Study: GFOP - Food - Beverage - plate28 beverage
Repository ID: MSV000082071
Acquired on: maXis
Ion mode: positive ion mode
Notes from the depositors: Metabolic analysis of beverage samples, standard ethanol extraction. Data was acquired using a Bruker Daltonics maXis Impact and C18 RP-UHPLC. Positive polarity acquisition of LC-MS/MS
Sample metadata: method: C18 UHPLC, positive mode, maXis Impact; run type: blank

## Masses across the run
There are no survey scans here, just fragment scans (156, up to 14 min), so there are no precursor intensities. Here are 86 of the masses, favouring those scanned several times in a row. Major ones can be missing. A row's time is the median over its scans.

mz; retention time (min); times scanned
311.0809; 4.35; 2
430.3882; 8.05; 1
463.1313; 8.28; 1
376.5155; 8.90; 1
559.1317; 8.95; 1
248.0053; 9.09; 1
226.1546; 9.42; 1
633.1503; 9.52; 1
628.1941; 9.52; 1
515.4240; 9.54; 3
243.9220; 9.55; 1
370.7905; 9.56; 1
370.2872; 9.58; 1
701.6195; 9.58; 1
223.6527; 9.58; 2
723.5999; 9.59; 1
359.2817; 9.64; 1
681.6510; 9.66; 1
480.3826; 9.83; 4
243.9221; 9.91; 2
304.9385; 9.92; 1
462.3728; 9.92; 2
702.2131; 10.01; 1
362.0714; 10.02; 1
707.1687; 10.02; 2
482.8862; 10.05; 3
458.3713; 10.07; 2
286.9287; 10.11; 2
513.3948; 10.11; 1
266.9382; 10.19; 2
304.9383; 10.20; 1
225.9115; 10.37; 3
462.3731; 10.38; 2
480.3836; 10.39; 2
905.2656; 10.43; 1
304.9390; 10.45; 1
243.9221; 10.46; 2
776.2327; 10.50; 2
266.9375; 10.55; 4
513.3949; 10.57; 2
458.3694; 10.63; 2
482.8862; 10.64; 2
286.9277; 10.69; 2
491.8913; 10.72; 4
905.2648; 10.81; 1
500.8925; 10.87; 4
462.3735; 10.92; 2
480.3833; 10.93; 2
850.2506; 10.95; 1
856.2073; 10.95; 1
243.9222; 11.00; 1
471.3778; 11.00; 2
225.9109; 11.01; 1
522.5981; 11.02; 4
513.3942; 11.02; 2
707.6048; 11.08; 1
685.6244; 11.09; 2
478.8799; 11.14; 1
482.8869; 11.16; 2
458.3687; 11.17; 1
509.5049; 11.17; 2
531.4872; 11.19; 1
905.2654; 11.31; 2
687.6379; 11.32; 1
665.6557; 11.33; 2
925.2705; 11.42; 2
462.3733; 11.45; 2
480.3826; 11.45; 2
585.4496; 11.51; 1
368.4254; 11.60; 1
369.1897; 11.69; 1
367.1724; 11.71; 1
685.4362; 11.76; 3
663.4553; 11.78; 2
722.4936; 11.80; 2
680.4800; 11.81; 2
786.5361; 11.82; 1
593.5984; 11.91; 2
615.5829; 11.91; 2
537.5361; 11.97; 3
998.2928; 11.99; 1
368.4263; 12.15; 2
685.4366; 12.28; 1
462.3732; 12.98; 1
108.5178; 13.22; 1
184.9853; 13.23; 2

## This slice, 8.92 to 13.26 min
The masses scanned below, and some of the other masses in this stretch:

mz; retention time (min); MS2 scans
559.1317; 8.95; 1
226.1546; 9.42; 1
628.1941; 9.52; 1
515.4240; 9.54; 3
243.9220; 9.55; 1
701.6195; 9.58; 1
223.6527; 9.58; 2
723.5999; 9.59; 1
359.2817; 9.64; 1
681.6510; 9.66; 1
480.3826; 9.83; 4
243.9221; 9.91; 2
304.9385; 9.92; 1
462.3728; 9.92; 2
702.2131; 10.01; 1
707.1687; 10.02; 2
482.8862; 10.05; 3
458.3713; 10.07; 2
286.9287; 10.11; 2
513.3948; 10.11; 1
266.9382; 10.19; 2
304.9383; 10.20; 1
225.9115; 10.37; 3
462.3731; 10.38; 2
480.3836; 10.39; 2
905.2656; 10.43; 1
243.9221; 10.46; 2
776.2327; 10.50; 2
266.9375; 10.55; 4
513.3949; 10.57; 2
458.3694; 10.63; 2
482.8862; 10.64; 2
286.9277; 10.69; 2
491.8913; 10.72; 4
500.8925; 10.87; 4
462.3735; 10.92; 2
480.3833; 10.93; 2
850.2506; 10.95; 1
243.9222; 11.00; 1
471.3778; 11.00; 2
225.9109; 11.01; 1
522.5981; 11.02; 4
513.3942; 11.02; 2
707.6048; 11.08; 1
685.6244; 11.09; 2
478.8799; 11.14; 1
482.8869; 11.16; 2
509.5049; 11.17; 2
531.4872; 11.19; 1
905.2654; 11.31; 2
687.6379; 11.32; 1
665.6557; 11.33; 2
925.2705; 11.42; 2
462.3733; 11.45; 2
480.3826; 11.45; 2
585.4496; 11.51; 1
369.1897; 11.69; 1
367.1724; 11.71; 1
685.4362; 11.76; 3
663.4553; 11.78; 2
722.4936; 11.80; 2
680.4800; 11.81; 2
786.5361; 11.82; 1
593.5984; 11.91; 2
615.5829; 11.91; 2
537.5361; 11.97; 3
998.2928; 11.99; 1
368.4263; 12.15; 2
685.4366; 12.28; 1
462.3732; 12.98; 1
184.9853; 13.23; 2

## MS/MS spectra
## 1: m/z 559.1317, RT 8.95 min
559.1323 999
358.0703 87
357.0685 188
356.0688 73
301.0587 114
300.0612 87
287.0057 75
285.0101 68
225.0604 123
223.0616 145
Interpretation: Likely siloxane background ion. This scan alone may not settle the call.

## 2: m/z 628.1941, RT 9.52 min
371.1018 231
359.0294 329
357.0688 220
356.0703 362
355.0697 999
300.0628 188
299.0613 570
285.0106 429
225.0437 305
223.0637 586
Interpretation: Likely siloxane background ion.

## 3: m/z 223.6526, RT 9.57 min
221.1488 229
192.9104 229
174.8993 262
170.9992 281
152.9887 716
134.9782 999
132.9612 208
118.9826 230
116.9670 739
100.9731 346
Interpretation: Likely inorganic or metal-containing ion.

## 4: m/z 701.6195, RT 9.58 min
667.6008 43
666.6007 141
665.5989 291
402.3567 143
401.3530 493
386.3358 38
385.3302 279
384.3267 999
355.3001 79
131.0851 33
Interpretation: Best ion formula, uncertain: C44H81N2O4+. Likely class: Fatty Acyls.
Candidates for C44H80N2O4 [M+H]+, with the chance of each: CCCCCCC(O)CCCCCCCCCCC(=O)NCc1cccc(CNC(=O)CCCCCCCCCCC(O)CCCCCC)c1: 0.28; CCCCCCC(O)CCCCCCCCCCC(=O)NCc1ccc(CNC(=O)CCCCCCCCCCC(O)CCCCCC)cc1: 0.17; CCCCCCCC(O)CCCCCCCCCC(=O)NCc1cccc(CNC(=O)CCCCCCCCCC(O)CCCCCCC)c1: 0.03; other: 0.52
Peak formulas, by exact mass: 355.3001 = C25H39O+; 384.3267 = C26H42NO+; 401.3530 = C26H45N2O+; 665.5989 = C44H77N2O2+

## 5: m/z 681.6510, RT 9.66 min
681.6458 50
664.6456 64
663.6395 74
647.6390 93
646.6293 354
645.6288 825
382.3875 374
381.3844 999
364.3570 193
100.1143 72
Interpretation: Tentatively CCCCCCC(O)CCCCCCCCCCC(=O)NCCCCCCNC(=O)CCCCCCCCCCC(O)CCCCCC or a related isomer (C42H84N2O4, [M+H]+).
Peak formulas, by exact mass: 364.3570 = C24H46NO+; 381.3844 = C24H49N2O+; 645.6288 = C42H81N2O2+; 663.6395 = C42H83N2O3+; 681.6458 = precursor

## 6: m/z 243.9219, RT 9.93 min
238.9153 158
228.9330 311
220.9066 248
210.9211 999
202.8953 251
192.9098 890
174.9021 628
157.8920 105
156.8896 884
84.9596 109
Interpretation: Likely inorganic or metal-containing ion.

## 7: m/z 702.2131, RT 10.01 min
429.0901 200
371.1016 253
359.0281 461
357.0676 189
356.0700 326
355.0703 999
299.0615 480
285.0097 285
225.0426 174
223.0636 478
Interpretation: Likely siloxane background ion.

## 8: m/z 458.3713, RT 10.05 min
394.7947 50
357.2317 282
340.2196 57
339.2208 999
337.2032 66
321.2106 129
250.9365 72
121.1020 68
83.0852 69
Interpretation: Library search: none. Formula: undetermined.

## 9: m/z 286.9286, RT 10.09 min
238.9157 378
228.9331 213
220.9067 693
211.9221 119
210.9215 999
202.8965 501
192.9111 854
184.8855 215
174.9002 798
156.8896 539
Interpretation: Likely inorganic or metal-containing ion.

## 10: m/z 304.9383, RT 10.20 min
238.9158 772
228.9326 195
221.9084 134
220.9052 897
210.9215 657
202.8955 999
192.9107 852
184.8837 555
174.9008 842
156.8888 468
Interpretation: Likely inorganic or metal-containing ion.

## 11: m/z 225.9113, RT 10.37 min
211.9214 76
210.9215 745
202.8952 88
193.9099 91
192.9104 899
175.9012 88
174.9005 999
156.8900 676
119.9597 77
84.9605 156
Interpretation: Likely inorganic or metal-containing ion. This scan alone may not settle the call.

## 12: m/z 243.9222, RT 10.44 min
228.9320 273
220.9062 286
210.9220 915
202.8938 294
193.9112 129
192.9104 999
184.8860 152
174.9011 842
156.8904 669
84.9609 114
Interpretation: Likely inorganic or metal-containing ion.

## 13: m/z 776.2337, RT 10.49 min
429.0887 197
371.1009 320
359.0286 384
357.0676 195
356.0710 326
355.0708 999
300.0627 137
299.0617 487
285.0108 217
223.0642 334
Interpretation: Likely siloxane background ion.

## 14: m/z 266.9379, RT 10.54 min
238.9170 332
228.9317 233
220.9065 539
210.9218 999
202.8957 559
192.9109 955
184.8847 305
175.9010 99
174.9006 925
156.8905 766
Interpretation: Likely inorganic or metal-containing ion.

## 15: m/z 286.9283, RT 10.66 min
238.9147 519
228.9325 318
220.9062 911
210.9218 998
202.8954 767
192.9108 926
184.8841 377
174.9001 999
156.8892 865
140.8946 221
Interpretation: Likely inorganic or metal-containing ion.

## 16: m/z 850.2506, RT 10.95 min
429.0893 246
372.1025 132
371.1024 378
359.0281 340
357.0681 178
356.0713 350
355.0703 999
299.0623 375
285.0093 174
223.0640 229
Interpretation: Likely siloxane background ion.

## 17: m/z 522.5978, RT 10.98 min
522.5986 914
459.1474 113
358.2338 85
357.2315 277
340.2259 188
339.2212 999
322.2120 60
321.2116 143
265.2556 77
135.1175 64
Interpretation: Composition C36H76N+; not identified further. This scan alone may not settle the call. Some main peaks are unassigned, so the spectrum may be mixed.

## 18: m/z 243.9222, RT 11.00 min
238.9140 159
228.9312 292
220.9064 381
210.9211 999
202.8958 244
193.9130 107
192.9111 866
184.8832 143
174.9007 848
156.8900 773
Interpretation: Likely inorganic or metal-containing ion.

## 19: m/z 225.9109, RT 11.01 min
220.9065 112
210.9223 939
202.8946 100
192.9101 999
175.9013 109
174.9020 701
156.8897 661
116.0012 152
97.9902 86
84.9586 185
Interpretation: Likely inorganic or metal-containing ion.

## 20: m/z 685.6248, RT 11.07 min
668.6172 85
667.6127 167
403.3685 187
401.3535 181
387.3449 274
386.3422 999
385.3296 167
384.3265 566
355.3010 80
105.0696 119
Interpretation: Best ion formula, uncertain: C44H81N2O3+.
Candidates for C44H80N2O3 [M+H]+, with the chance of each: CCCCCCCCCCCCCCCCCC(=O)NCc1cccc(CNC(=O)CCCCCCCCCCC(O)CCCCCC)c1: 0.26; other: 0.74
Peak formulas, by exact mass: 105.0696 = C8H9+; 355.3010 = C25H39O+; 384.3265 = C26H42NO+; 386.3422 = C26H44NO+; 401.3535 = C26H45N2O+; 403.3685 = C26H47N2O+; 667.6127 = C44H79N2O2+

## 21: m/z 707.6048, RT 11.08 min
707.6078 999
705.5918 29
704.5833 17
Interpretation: Best ion formula, uncertain: C44H84ClN2S+. This scan alone may not settle the call.

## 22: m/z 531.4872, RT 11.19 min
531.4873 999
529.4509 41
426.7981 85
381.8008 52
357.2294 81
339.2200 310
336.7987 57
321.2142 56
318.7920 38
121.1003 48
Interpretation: Composition C32H64N2NaO2+; not identified further. Another ion of the same compound would help confirm this.

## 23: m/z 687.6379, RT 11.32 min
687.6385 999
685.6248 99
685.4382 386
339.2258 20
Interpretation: Composition C42H84N2NaO3+; not identified further. Another ion of the same compound would help confirm this.

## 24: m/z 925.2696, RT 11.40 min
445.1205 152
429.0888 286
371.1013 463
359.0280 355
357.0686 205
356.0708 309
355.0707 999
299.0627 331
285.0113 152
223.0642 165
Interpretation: Likely siloxane background ion.

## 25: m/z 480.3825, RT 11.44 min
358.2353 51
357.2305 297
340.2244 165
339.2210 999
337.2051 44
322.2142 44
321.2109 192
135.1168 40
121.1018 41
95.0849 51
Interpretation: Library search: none. Ranked ion formulas (unconfirmed): C32H50NO2+, score 0.47.

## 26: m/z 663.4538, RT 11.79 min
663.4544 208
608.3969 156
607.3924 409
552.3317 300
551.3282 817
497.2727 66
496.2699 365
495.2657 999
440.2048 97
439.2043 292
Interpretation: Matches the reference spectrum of Tris(2,4-di-tert-butylphenyl)phosphate. Formula C42H63O4P, ion [M+H]+, structure CC(C)(C)c1ccc(OP(=O)(Oc2ccc(C(C)(C)C)cc2C(C)(C)C)Oc2ccc(C(C)(C)C)cc2C(C)(C)C)c(C(C)(C)C)c1. (Organic phosphoric acids and derivatives).
Peak formulas, by exact mass: 439.2043 = C26H32O4P+; 495.2657 = C30H40O4P+; 551.3282 = C34H48O4P+; 607.3924 = C38H56O4P+; 663.4544 = precursor

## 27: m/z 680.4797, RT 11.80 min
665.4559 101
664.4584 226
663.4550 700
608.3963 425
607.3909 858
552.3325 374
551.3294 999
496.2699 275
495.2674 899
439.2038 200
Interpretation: Elutes with scan 26, and the two masses fit one molecule, C42H63O4P, as [M+H]+ there and [M+NH4]+ here. [M+NH4]+ of C42H63O4P, probably Tris(2,4-di-tert-butylphenyl)phosphate, CC(C)(C)c1ccc(OP(=O)(Oc2ccc(C(C)(C)C)cc2C(C)(C)C)Oc2ccc(C(C)(C)C)cc2C(C)(C)C)c(C(C)(C)C)c1. Likely class: Organic phosphoric acids and derivatives.
Candidates for C42H63O4P [M+NH4]+, with the chance of each: Tris(2,4-di-tert-butylphenyl)phosphate, CC(C)(C)c1ccc(OP(=O)(Oc2ccc(C(C)(C)C)cc2C(C)(C)C)Oc2ccc(C(C)(C)C)cc2C(C)(C)C)c(C(C)(C)C)c1: 0.83; other: 0.17
Peak formulas, by exact mass: 439.2038 = C26H32O4P+; 495.2674 = C30H40O4P+; 551.3294 = C34H48O4P+; 607.3909 = C38H56O4P+; 663.4550 = C42H64O4P+; 665.4559 = C41H64NO4P+•

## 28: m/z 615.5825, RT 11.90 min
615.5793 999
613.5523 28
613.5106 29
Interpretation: Composition C38H76N2NaO2+; not identified further. Another ion of the same compound would help confirm this.

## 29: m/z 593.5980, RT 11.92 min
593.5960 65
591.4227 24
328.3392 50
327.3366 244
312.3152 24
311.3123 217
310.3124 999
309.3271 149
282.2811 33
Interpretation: Likely CCCCCCCCCCCCCCCCCC(=O)NCCNC(=O)CCCCCCCCCCCCCCCCC or a close isomer (C38H76N2O2, [M+H]+). Likely class: Fatty Acyls.
Peak formulas, by exact mass: 309.3271 = C20H41N2+; 310.3124 = C20H40NO+; 327.3366 = C20H43N2O+; 593.5960 = precursor

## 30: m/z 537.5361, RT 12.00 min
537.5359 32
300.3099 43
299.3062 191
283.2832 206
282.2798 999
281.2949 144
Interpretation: Tentatively N-[2-(hexadecanoylamino)ethyl]hexadecanamide, CCCCCCCCCCCCCCCC(=O)NCCNC(=O)CCCCCCCCCCCCCCC or a related isomer (C34H68N2O2, [M+H]+). Likely class: Fatty Acyls.
Peak formulas, by exact mass: 281.2949 = C18H37N2+; 282.2798 = C18H36NO+; 299.3062 = C18H39N2O+; 537.5359 = precursor

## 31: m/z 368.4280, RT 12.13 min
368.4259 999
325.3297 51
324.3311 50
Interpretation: Best ion formula, uncertain: C25H54N+. This scan alone may not settle the call.

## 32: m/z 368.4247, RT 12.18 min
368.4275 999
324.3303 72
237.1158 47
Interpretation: Best ion formula, uncertain: C25H54N+. This scan alone may not settle the call.

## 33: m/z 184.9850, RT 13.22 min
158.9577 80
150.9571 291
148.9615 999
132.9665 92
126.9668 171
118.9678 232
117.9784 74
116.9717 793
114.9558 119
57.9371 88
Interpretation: Likely inorganic or metal-containing ion.

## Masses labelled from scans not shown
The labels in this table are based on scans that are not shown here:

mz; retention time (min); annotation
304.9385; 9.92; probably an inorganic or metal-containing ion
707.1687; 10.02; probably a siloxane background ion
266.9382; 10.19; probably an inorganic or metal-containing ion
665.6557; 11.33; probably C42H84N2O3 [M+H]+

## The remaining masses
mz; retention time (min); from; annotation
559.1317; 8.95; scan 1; probably a siloxane background ion
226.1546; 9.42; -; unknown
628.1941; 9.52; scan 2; probably a siloxane background ion
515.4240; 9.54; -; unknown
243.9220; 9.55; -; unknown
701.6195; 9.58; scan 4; tentatively C44H81N2O4+
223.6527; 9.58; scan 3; probably an inorganic or metal-containing ion
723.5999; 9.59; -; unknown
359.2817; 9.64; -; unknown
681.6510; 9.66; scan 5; tentatively CCCCCCC(O)CCCCCCCCCCC(=O)NCCCCCCNC(=O)CCCCCCCCCCC(O)CCCCCC or an isomer, C42H84N2O4 [M+H]+, usually a lab contaminant
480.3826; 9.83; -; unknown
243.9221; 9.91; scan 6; probably an inorganic or metal-containing ion
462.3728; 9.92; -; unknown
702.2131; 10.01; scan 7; probably a siloxane background ion
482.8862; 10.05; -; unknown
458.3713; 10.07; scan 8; unknown
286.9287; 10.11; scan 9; probably an inorganic or metal-containing ion
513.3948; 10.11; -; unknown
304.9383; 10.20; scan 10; probably an inorganic or metal-containing ion
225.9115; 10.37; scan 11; probably an inorganic or metal-containing ion
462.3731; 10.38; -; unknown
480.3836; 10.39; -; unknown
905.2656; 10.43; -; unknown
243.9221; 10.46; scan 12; probably an inorganic or metal-containing ion
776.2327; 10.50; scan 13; probably a siloxane background ion
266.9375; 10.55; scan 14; probably an inorganic or metal-containing ion
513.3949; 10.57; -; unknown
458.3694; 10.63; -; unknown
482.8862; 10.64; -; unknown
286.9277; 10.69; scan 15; probably an inorganic or metal-containing ion
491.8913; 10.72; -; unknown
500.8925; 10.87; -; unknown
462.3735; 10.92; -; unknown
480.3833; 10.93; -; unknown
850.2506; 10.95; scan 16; probably a siloxane background ion
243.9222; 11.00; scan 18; probably an inorganic or metal-containing ion
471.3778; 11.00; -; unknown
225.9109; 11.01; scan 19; probably an inorganic or metal-containing ion
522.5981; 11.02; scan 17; probably C36H76N+ (the spectrum may be mixed)
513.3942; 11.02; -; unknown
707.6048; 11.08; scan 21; tentatively C44H84ClN2S+
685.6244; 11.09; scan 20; tentatively C44H81N2O3+
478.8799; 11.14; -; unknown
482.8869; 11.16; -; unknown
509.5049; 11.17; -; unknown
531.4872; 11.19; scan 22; probably C32H64N2NaO2+
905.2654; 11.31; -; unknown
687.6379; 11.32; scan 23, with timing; probably [M+Na]+ of the molecule that gives 665.6557 (C42H84N2O3)
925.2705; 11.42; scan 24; probably a siloxane background ion
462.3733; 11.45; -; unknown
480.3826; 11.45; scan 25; unknown
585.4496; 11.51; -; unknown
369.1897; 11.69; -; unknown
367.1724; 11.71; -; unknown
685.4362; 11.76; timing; probably [M+Na]+ of the molecule that gives 663.4553 (putatively Tris(2,4-di-tert-butylphenyl)phosphate), usually a lab contaminant
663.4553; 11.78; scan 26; putatively Tris(2,4-di-tert-butylphenyl)phosphate, C42H63O4P [M+H]+, usually a lab contaminant
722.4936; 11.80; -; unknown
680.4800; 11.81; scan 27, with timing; probably [M+NH4]+ of the molecule that gives 663.4553 (putatively Tris(2,4-di-tert-butylphenyl)phosphate), usually a lab contaminant
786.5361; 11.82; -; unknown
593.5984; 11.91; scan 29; likely CCCCCCCCCCCCCCCCCC(=O)NCCNC(=O)CCCCCCCCCCCCCCCCC or an isomer, C38H76N2O2 [M+H]+, usually a lab contaminant
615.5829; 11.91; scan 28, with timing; probably [M+Na]+ of the molecule that gives 593.5984 (C38H76N2O2), usually a lab contaminant
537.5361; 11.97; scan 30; tentatively N-[2-(hexadecanoylamino)ethyl]hexadecanamide or an isomer, C34H68N2O2 [M+H]+, usually a lab contaminant
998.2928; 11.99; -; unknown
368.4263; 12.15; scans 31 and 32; tentatively C25H54N+
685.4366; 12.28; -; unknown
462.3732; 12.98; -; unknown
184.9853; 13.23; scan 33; probably an inorganic or metal-containing ion

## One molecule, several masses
- At 11.33 min, 2 masses probably come from one molecule, C42H84N2O3: 665.6557 [M+H]+ and 687.6379 [M+Na]+.
- At 11.78 min, 3 masses probably come from one molecule, putatively Tris(2,4-di-tert-butylphenyl)phosphate (C42H63O4P), usually a lab contaminant: 663.4553 [M+H]+, 685.4362 [M+Na]+ and 680.4800 [M+NH4]+.
- At 11.91 min, 2 masses probably come from one molecule, likely CCCCCCCCCCCCCCCCCC(=O)NCCNC(=O)CCCCCCCCCCCCCCCCC or an isomer (C38H76N2O2), usually a lab contaminant: 593.5984 [M+H]+ and 615.5829 [M+Na]+.